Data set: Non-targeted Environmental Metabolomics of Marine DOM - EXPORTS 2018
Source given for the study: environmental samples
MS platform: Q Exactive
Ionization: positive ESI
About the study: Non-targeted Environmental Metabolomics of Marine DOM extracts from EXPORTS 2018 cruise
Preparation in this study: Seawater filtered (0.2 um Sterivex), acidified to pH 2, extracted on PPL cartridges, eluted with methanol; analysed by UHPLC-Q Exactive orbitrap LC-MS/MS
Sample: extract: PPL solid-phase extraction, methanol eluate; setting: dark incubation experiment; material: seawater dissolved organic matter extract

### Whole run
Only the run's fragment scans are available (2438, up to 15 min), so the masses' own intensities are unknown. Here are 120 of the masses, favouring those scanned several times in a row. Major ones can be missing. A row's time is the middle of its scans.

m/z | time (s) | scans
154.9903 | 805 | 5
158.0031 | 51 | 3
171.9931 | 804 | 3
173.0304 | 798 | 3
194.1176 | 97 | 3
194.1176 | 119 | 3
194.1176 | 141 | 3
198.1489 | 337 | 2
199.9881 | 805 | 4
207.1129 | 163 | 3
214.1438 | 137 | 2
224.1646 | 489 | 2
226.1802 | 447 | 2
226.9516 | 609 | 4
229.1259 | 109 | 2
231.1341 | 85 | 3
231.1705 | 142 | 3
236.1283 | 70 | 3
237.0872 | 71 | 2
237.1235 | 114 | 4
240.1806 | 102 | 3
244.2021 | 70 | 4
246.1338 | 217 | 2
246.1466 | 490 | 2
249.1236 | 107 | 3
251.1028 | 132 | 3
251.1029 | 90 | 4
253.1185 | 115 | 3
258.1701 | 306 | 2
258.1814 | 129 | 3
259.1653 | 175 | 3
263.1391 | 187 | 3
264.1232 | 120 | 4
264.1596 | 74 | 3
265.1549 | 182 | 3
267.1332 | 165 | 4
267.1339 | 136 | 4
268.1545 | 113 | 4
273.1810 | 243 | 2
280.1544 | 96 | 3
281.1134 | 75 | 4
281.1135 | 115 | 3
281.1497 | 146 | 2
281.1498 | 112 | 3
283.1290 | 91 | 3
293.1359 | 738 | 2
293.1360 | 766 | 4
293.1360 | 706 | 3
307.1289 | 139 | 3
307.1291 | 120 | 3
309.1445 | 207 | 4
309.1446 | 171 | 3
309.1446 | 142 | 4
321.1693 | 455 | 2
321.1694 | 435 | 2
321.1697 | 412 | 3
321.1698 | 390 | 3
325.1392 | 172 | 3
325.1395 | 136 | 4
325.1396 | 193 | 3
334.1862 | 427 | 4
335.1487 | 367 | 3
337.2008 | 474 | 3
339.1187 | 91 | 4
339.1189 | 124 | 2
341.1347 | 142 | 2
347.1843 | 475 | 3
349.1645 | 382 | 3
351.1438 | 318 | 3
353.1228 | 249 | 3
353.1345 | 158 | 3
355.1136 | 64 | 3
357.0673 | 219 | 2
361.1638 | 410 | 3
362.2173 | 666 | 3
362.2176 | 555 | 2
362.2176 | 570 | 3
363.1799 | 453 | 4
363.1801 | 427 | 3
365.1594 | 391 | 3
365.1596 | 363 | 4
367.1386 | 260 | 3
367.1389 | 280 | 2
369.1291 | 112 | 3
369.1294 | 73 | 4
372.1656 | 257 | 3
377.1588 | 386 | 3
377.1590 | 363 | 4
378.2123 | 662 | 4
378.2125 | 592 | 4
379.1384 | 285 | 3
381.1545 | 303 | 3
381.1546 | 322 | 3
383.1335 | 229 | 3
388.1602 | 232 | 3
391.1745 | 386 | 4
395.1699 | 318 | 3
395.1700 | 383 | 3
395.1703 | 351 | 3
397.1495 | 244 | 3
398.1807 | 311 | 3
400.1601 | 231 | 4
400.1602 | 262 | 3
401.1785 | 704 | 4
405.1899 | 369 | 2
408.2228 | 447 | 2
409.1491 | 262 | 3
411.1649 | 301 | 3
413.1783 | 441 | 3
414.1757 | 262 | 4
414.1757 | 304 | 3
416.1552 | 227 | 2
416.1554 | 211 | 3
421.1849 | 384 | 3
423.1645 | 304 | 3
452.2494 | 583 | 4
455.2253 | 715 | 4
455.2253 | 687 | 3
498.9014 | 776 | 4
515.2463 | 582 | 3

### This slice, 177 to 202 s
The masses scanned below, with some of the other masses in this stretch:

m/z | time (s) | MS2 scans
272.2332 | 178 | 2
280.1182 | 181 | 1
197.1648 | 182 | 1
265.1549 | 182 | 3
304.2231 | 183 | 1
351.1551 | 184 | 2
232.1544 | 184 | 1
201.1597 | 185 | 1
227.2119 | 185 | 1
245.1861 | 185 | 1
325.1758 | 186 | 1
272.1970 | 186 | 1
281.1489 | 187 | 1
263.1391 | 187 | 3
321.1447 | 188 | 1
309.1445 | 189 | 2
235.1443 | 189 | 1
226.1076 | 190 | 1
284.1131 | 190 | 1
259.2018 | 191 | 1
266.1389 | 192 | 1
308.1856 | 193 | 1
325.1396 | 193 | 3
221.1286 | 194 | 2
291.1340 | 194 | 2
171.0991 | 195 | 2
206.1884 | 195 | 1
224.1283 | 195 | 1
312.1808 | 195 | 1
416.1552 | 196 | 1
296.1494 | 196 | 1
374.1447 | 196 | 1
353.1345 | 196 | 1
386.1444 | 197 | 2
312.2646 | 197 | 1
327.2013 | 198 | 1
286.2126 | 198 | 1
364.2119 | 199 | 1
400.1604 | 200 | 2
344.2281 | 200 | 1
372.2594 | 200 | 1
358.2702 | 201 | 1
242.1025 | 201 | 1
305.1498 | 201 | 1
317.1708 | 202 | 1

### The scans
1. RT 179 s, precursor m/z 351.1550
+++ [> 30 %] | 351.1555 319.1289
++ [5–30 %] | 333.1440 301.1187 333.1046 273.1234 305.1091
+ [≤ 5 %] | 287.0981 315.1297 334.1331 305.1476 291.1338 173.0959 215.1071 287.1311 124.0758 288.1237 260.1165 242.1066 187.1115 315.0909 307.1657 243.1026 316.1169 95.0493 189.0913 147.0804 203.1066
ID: Tentative composition C17H23N2O6+.
Peak formulas, by exact mass:
124.0758 C7H10NO+
173.0959 C12H13O+
187.1115 C13H15O+
215.1071 C14H15O2+
273.1234 C15H17N2O3+
288.1237 C16H18NO4+
291.1338 C15H19N2O4+
301.1187 C16H17N2O4+
319.1289 C16H19N2O5+
333.1440 C17H21N2O5+
351.1555 C17H23N2O6+ (precursor)

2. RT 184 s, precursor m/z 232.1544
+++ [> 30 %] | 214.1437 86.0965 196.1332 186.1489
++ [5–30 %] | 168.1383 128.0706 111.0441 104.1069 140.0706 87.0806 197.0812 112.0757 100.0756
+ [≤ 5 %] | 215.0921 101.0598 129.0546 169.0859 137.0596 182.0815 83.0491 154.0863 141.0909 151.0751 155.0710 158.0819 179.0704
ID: Ion formula C11H22NO4+; adduct and structure open.
Peak formulas, by exact mass:
86.0965 C5H12N+
87.0806 C5H11O+
100.0756 C5H10NO+
101.0598 C5H9O2+
104.1069 C5H14NO+
111.0441 C6H7O2+
112.0757 C6H10NO+
128.0706 C6H10NO2+
168.1383 C10H18NO+
186.1489 C10H20NO2+
196.1332 C11H18NO2+
214.1437 C11H20NO3+

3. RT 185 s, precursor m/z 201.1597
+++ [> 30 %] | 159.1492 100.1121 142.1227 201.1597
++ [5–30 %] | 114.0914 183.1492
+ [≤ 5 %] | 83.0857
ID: Level 2: N,n'-diacetyl-1,6-diaminohexane | C10H20N2O2 | [M+H]+ | CC(=O)NCCCCCCNC(C)=O. (Carboxylic acids and derivatives).
Peak formulas, by exact mass:
83.0857 C6H11+
100.1121 C6H14N+
142.1227 C8H16NO+ from *CCCCCCNC(C)=O
159.1492 C8H19N2O+
183.1492 C10H19N2O+
201.1597 C10H21N2O2+ (precursor)

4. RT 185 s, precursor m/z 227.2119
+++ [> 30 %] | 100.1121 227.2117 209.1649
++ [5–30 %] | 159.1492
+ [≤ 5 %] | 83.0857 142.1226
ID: Ion C13H27N2O+, likely [M+H]+ of C13H26N2O; structure open.
Peak formulas, by exact mass:
83.0857 C6H11+
100.1121 C6H14N+
159.1492 C8H19N2O+
227.2117 C13H27N2O+ (precursor)

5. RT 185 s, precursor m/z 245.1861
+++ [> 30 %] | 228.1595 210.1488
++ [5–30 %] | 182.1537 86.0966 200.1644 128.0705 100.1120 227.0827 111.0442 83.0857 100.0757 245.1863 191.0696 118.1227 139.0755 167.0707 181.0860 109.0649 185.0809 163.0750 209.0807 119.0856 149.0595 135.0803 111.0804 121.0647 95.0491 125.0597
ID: Tentative composition C12H25N2O3+.
Peak formulas, by exact mass:
83.0857 C6H11+
86.0966 C5H12N+
95.0491 C6H7O+
100.0757 C5H10NO+
100.1120 C6H14N+
109.0649 C7H9O+
111.0442 C6H7O2+
111.0804 C7H11O+
118.1227 C6H16NO+
119.0856 C9H11+
121.0647 C8H9O+
125.0597 C7H9O2+
128.0705 C6H10NO2+
135.0803 C9H11O+
182.1537 C11H20NO+
200.1644 C11H22NO2+
210.1488 C12H20NO2+
228.1595 C12H22NO3+
245.1863 C12H25N2O3+ (precursor)

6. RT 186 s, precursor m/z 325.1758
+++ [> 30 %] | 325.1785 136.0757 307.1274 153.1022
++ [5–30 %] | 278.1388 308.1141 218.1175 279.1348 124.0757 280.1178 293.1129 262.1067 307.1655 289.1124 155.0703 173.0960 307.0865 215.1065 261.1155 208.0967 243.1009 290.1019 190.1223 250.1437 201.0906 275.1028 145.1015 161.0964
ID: Neutral losses: H2O to 307.1655, C2H7N to 280.1178, C2H6O to 279.1348, C2H5NO2 to 250.1437. Small ions: 155.0703 C8H11O3+, 153.1022 C8H13N2O+, 145.1015 C11H13+, 136.0757 C8H10NO+, 124.0757 C7H10NO+. Possible markers: 136.0757 (tyrosine immonium).

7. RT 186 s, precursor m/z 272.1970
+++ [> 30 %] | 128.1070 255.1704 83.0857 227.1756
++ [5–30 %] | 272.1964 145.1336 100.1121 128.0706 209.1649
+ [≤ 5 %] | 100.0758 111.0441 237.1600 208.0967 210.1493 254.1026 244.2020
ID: Ion formula C13H26N3O3+; adduct and structure open. Likely class: Carboxylic acids and derivatives.
Peak formulas, by exact mass:
83.0857 C6H11+
100.0758 C5H10NO+
100.1121 C6H14N+
111.0441 C6H7O2+
128.0706 C6H10NO2+
128.1070 C7H14NO+
145.1336 C7H17N2O+
209.1649 C12H21N2O+
227.1756 C12H23N2O2+
237.1600 C13H21N2O2+
255.1704 C13H23N2O3+
272.1964 C13H26N3O3+ (precursor)

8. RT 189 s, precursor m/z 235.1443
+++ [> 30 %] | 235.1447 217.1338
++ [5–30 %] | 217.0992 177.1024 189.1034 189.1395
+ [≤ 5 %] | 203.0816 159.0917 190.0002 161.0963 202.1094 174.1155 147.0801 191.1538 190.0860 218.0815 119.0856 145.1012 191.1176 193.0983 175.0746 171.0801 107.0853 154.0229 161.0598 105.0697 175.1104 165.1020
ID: Ion formula C13H19N2O2+; adduct and structure open.
Peak formulas, by exact mass:
105.0697 C8H9+
107.0853 C8H11+
119.0856 C9H11+
145.1012 C11H13+
147.0801 C10H11O+
159.0917 C10H11N2+
161.0598 C10H9O2+
161.0963 C11H13O+
171.0801 C12H11O+
175.0746 C11H11O2+
177.1024 C10H13N2O+
189.1395 C12H17N2+
190.0860 C11H12NO2+
191.1176 C11H15N2O+
191.1538 C12H19N2+
193.0983 C10H13N2O2+
217.1338 C13H17N2O+
235.1447 C13H19N2O2+ (precursor)

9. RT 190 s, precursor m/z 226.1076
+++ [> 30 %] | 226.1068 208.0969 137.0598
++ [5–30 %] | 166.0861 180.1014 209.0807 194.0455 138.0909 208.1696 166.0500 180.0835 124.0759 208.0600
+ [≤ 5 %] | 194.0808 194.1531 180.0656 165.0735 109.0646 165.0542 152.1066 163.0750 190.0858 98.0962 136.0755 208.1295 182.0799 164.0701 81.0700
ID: Ion C11H16NO4+, likely [M+H]+ of C11H15NO4; structure open.
Peak formulas, by exact mass:
98.0962 C6H12N+
109.0646 C7H9O+
124.0759 C7H10NO+
136.0755 C8H10NO+
137.0598 C8H9O2+
138.0909 C8H12NO+
152.1066 C9H14NO+
163.0750 C10H11O2+
164.0701 C9H10NO2+
165.0542 C9H9O3+
166.0500 C8H8NO3+
166.0861 C9H12NO2+
180.0656 C9H10NO3+
180.1014 C10H14NO2+
190.0858 C11H12NO2+
194.0808 C10H12NO3+
208.0969 C11H14NO3+
209.0807 C11H13O4+
226.1068 C11H16NO4+ (precursor)

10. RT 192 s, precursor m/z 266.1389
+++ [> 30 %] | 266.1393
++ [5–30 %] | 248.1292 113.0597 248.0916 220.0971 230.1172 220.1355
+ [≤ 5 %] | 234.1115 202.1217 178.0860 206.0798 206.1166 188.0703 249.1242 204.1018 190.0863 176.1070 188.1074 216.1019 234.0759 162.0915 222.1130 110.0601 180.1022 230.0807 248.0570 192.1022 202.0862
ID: Ion formula C14H20NO4+; adduct and structure open.
Peak formulas, by exact mass:
110.0601 C6H8NO+
113.0597 C6H9O2+
162.0915 C10H12NO+
176.1070 C11H14NO+
178.0860 C10H12NO2+
180.1022 C10H14NO2+
188.0703 C11H10NO2+
188.1074 C12H14NO+
190.0863 C11H12NO2+
192.1022 C11H14NO2+
202.0862 C12H12NO2+
204.1018 C12H14NO2+
216.1019 C13H14NO2+
220.0971 C12H14NO3+
222.1130 C12H16NO3+
230.1172 C14H16NO2+
248.1292 C14H18NO3+
266.1393 C14H20NO4+ (precursor)

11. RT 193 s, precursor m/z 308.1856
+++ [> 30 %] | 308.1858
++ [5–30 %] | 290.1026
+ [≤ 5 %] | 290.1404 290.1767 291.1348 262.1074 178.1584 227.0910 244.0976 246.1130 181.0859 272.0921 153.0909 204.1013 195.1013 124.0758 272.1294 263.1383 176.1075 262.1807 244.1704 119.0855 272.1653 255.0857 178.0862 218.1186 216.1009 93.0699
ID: Ion C17H26NO4+, likely [M+H]+ of C17H25NO4; structure open.

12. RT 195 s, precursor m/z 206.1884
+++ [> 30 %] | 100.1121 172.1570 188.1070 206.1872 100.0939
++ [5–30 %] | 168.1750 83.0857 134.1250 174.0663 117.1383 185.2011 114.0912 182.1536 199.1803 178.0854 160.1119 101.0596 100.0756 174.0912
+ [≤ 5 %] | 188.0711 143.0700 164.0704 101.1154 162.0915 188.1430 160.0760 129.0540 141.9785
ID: Small ions: 168.1750 C11H22N+, 100.1121 C6H14N+, 83.0857 C6H11+.

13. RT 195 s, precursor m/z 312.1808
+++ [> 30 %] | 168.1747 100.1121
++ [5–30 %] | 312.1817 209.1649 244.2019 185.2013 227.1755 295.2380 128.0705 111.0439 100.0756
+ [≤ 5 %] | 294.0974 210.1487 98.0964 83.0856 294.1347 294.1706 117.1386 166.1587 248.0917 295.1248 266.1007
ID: Tentative composition C16H26NO5+. A better scan would help confirm this.
Peak formulas, by exact mass:
83.0856 C6H11+
98.0964 C6H12N+
100.0756 C5H10NO+
100.1121 C6H14N+
111.0439 C6H7O2+
128.0705 C6H10NO2+
168.1747 C11H22N+
210.1487 C12H20NO2+
312.1817 C16H26NO5+ (precursor)

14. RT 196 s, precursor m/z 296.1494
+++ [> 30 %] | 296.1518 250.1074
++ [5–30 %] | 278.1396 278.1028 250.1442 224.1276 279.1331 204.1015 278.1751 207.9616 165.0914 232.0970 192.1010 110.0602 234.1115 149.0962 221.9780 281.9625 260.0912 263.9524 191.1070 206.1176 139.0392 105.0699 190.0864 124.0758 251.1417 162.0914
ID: Neutral losses: H2O to 278.1396, CH2O2 to 250.1442, C2H6O to 250.1074. Small ions: 165.0914 C10H13O2+, 149.0962 C10H13O+, 139.0392 C7H7O3+, 124.0758 C7H10NO+, 110.0602 C6H8NO+, 105.0699 C8H9+.

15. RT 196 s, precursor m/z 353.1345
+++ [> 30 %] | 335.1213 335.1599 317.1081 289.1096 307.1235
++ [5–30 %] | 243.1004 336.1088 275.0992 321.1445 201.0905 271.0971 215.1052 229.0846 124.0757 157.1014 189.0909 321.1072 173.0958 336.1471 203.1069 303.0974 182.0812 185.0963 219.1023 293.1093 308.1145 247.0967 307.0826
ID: Neutral losses: NH3 to 336.1088, CH4O to 321.1072. Small ions: 173.0958 C12H13O+, 157.1014 C12H13+, 124.0757 C7H10NO+.

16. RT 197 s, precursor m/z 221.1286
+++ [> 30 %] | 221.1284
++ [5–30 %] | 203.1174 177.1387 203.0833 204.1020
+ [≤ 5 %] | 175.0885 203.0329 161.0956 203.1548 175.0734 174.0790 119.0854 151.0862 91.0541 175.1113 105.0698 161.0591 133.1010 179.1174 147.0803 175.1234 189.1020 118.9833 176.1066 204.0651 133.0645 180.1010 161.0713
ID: Ion C12H17N2O2+, likely [M+H]+ of C12H16N2O2; structure open.
Peak formulas, by exact mass:
91.0541 C7H7+
105.0698 C8H9+
119.0854 C9H11+
133.0645 C9H9O+
133.1010 C10H13+
147.0803 C10H11O+
151.0862 C8H11N2O+
161.0591 C10H9O2+
161.0713 C9H9N2O+
161.0956 C11H13O+
174.0790 C10H10N2O+•
175.1234 C11H15N2+
176.1066 C11H14NO+
177.1387 C11H17N2+
179.1174 C10H15N2O+
189.1020 C11H13N2O+
203.1174 C12H15N2O+
204.1020 C12H14NO2+
221.1284 C12H17N2O2+ (precursor)

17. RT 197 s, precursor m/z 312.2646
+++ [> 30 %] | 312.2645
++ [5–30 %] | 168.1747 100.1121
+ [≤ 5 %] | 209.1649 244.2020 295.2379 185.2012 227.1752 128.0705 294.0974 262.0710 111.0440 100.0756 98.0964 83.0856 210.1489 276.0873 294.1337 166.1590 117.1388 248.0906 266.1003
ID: Ion formula C17H34N3O2+; adduct and structure open.
Peak formulas, by exact mass:
100.0756 C5H10NO+
100.1121 C6H14N+
111.0440 C6H7O2+
128.0705 C6H10NO2+
168.1747 C11H22N+
185.2012 C11H25N2+
209.1649 C12H21N2O+
227.1752 C12H23N2O2+
244.2020 C12H26N3O2+
295.2379 C17H31N2O2+
312.2645 C17H34N3O2+ (precursor)

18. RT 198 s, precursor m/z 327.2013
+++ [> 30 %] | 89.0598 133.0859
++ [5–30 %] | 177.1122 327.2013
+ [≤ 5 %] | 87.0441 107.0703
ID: Ion formula C14H31O8+; adduct and structure open.
Peak formulas, by exact mass:
89.0598 C4H9O2+
133.0859 C6H13O3+
177.1122 C8H17O4+
327.2013 C14H31O8+ (precursor)

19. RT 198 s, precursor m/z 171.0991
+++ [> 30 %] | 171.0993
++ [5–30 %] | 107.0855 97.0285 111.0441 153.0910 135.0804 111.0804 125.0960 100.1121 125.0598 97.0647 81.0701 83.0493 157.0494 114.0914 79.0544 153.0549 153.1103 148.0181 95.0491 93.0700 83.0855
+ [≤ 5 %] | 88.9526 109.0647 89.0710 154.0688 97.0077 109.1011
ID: Small ions: 125.0598 C7H9O2+, 114.0914 C6H12NO+, 111.0441 C6H7O2+, 97.0647 C6H9O+, 97.0285 C5H5O2+, 95.0491 C6H7O+.

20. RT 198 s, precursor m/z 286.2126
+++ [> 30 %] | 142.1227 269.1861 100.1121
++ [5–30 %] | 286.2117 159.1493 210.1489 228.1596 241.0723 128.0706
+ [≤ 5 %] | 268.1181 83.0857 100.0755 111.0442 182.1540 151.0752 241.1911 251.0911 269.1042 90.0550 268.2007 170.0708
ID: Ion C14H28N3O3+, likely [M+H]+ of C14H27N3O3; structure open.
Candidates for C14H27N3O3 [M+H]+, with the chance of each:
CC(=O)NCCCCCCNC(=O)CCCCC(N)=O (in silico): 0.19
none of these: 0.81
Peak formulas, by exact mass:
83.0857 C6H11+
100.0755 C5H10NO+
100.1121 C6H14N+
128.0706 C6H10NO2+
142.1227 C8H16NO+
159.1493 C8H19N2O+
210.1489 C12H20NO2+
228.1596 C12H22NO3+
269.1861 C14H25N2O3+
286.2117 C14H28N3O3+ (precursor)

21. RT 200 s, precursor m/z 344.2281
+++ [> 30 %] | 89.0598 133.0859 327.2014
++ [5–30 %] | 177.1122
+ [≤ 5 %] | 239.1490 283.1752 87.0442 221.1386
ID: C14H30O8, seen as [M+NH4]+; assigned to heptaethylene glycol, OCCOCCOCCOCCOCCOCCOCCO. Likely class: Organooxygen compounds.
Candidates for C14H30O8 [M+NH4]+, with the chance of each:
heptaethylene glycol, OCCOCCOCCOCCOCCOCCOCCO: 0.96
none of these: 0.04
Peak formulas, by exact mass:
89.0598 C4H9O2+ from *CCOCCO
133.0859 C6H13O3+ from *CCOCCOCCO
177.1122 C8H17O4+ from *CCOCCOCCOCCO
239.1490 C10H23O6+ from *OCCOCCOCCOCCOCCO
327.2014 C14H31O8+

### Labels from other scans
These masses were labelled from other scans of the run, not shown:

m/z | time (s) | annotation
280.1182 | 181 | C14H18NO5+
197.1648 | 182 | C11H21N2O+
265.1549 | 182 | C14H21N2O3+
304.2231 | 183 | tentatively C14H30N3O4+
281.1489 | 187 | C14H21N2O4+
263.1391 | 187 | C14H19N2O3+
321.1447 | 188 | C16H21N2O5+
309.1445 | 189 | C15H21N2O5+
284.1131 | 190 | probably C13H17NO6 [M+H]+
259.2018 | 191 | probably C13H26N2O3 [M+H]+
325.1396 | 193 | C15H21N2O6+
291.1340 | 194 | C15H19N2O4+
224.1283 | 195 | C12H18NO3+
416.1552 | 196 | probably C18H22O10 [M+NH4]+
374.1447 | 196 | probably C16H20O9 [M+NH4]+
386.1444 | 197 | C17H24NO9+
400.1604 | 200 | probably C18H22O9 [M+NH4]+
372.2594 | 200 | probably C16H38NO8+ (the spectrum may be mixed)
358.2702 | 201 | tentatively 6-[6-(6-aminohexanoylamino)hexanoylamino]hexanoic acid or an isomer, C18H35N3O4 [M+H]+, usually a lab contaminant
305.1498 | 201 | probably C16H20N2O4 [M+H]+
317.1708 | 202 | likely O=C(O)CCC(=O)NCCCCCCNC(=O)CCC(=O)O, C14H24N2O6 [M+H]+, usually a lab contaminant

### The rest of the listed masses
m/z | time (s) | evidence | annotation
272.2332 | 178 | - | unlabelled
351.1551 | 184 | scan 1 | tentatively C17H23N2O6+
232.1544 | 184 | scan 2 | C11H22NO4+
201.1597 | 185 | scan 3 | putatively N,n'-diacetyl-1,6-diaminohexane, C10H20N2O2 [M+H]+
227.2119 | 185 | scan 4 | probably C13H26N2O [M+H]+
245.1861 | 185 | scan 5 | tentatively C12H25N2O3+
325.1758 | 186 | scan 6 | unlabelled
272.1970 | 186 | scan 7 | C13H26N3O3+
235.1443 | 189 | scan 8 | C13H19N2O2+
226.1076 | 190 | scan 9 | probably C11H15NO4 [M+H]+
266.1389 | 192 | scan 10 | C14H20NO4+
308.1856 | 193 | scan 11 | probably C17H25NO4 [M+H]+
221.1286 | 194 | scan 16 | probably C12H16N2O2 [M+H]+
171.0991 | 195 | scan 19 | unlabelled
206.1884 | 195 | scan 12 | unlabelled
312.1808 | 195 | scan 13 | tentatively C16H26NO5+
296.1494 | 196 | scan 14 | unlabelled
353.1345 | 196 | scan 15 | unlabelled
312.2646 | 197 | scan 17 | C17H34N3O2+
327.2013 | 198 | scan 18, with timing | probably [M+H]+ of the molecule that gives 344.2281 (heptaethylene glycol), usually a lab contaminant
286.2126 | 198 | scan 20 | probably C14H27N3O3 [M+H]+
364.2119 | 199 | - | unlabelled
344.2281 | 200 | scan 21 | heptaethylene glycol, C14H30O8 [M+NH4]+, usually a lab contaminant
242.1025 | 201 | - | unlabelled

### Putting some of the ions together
- At 200 s, 2 masses probably come from one molecule, heptaethylene glycol (C14H30O8), usually a lab contaminant: 344.2281 [M+NH4]+ and 327.2013 [M+H]+.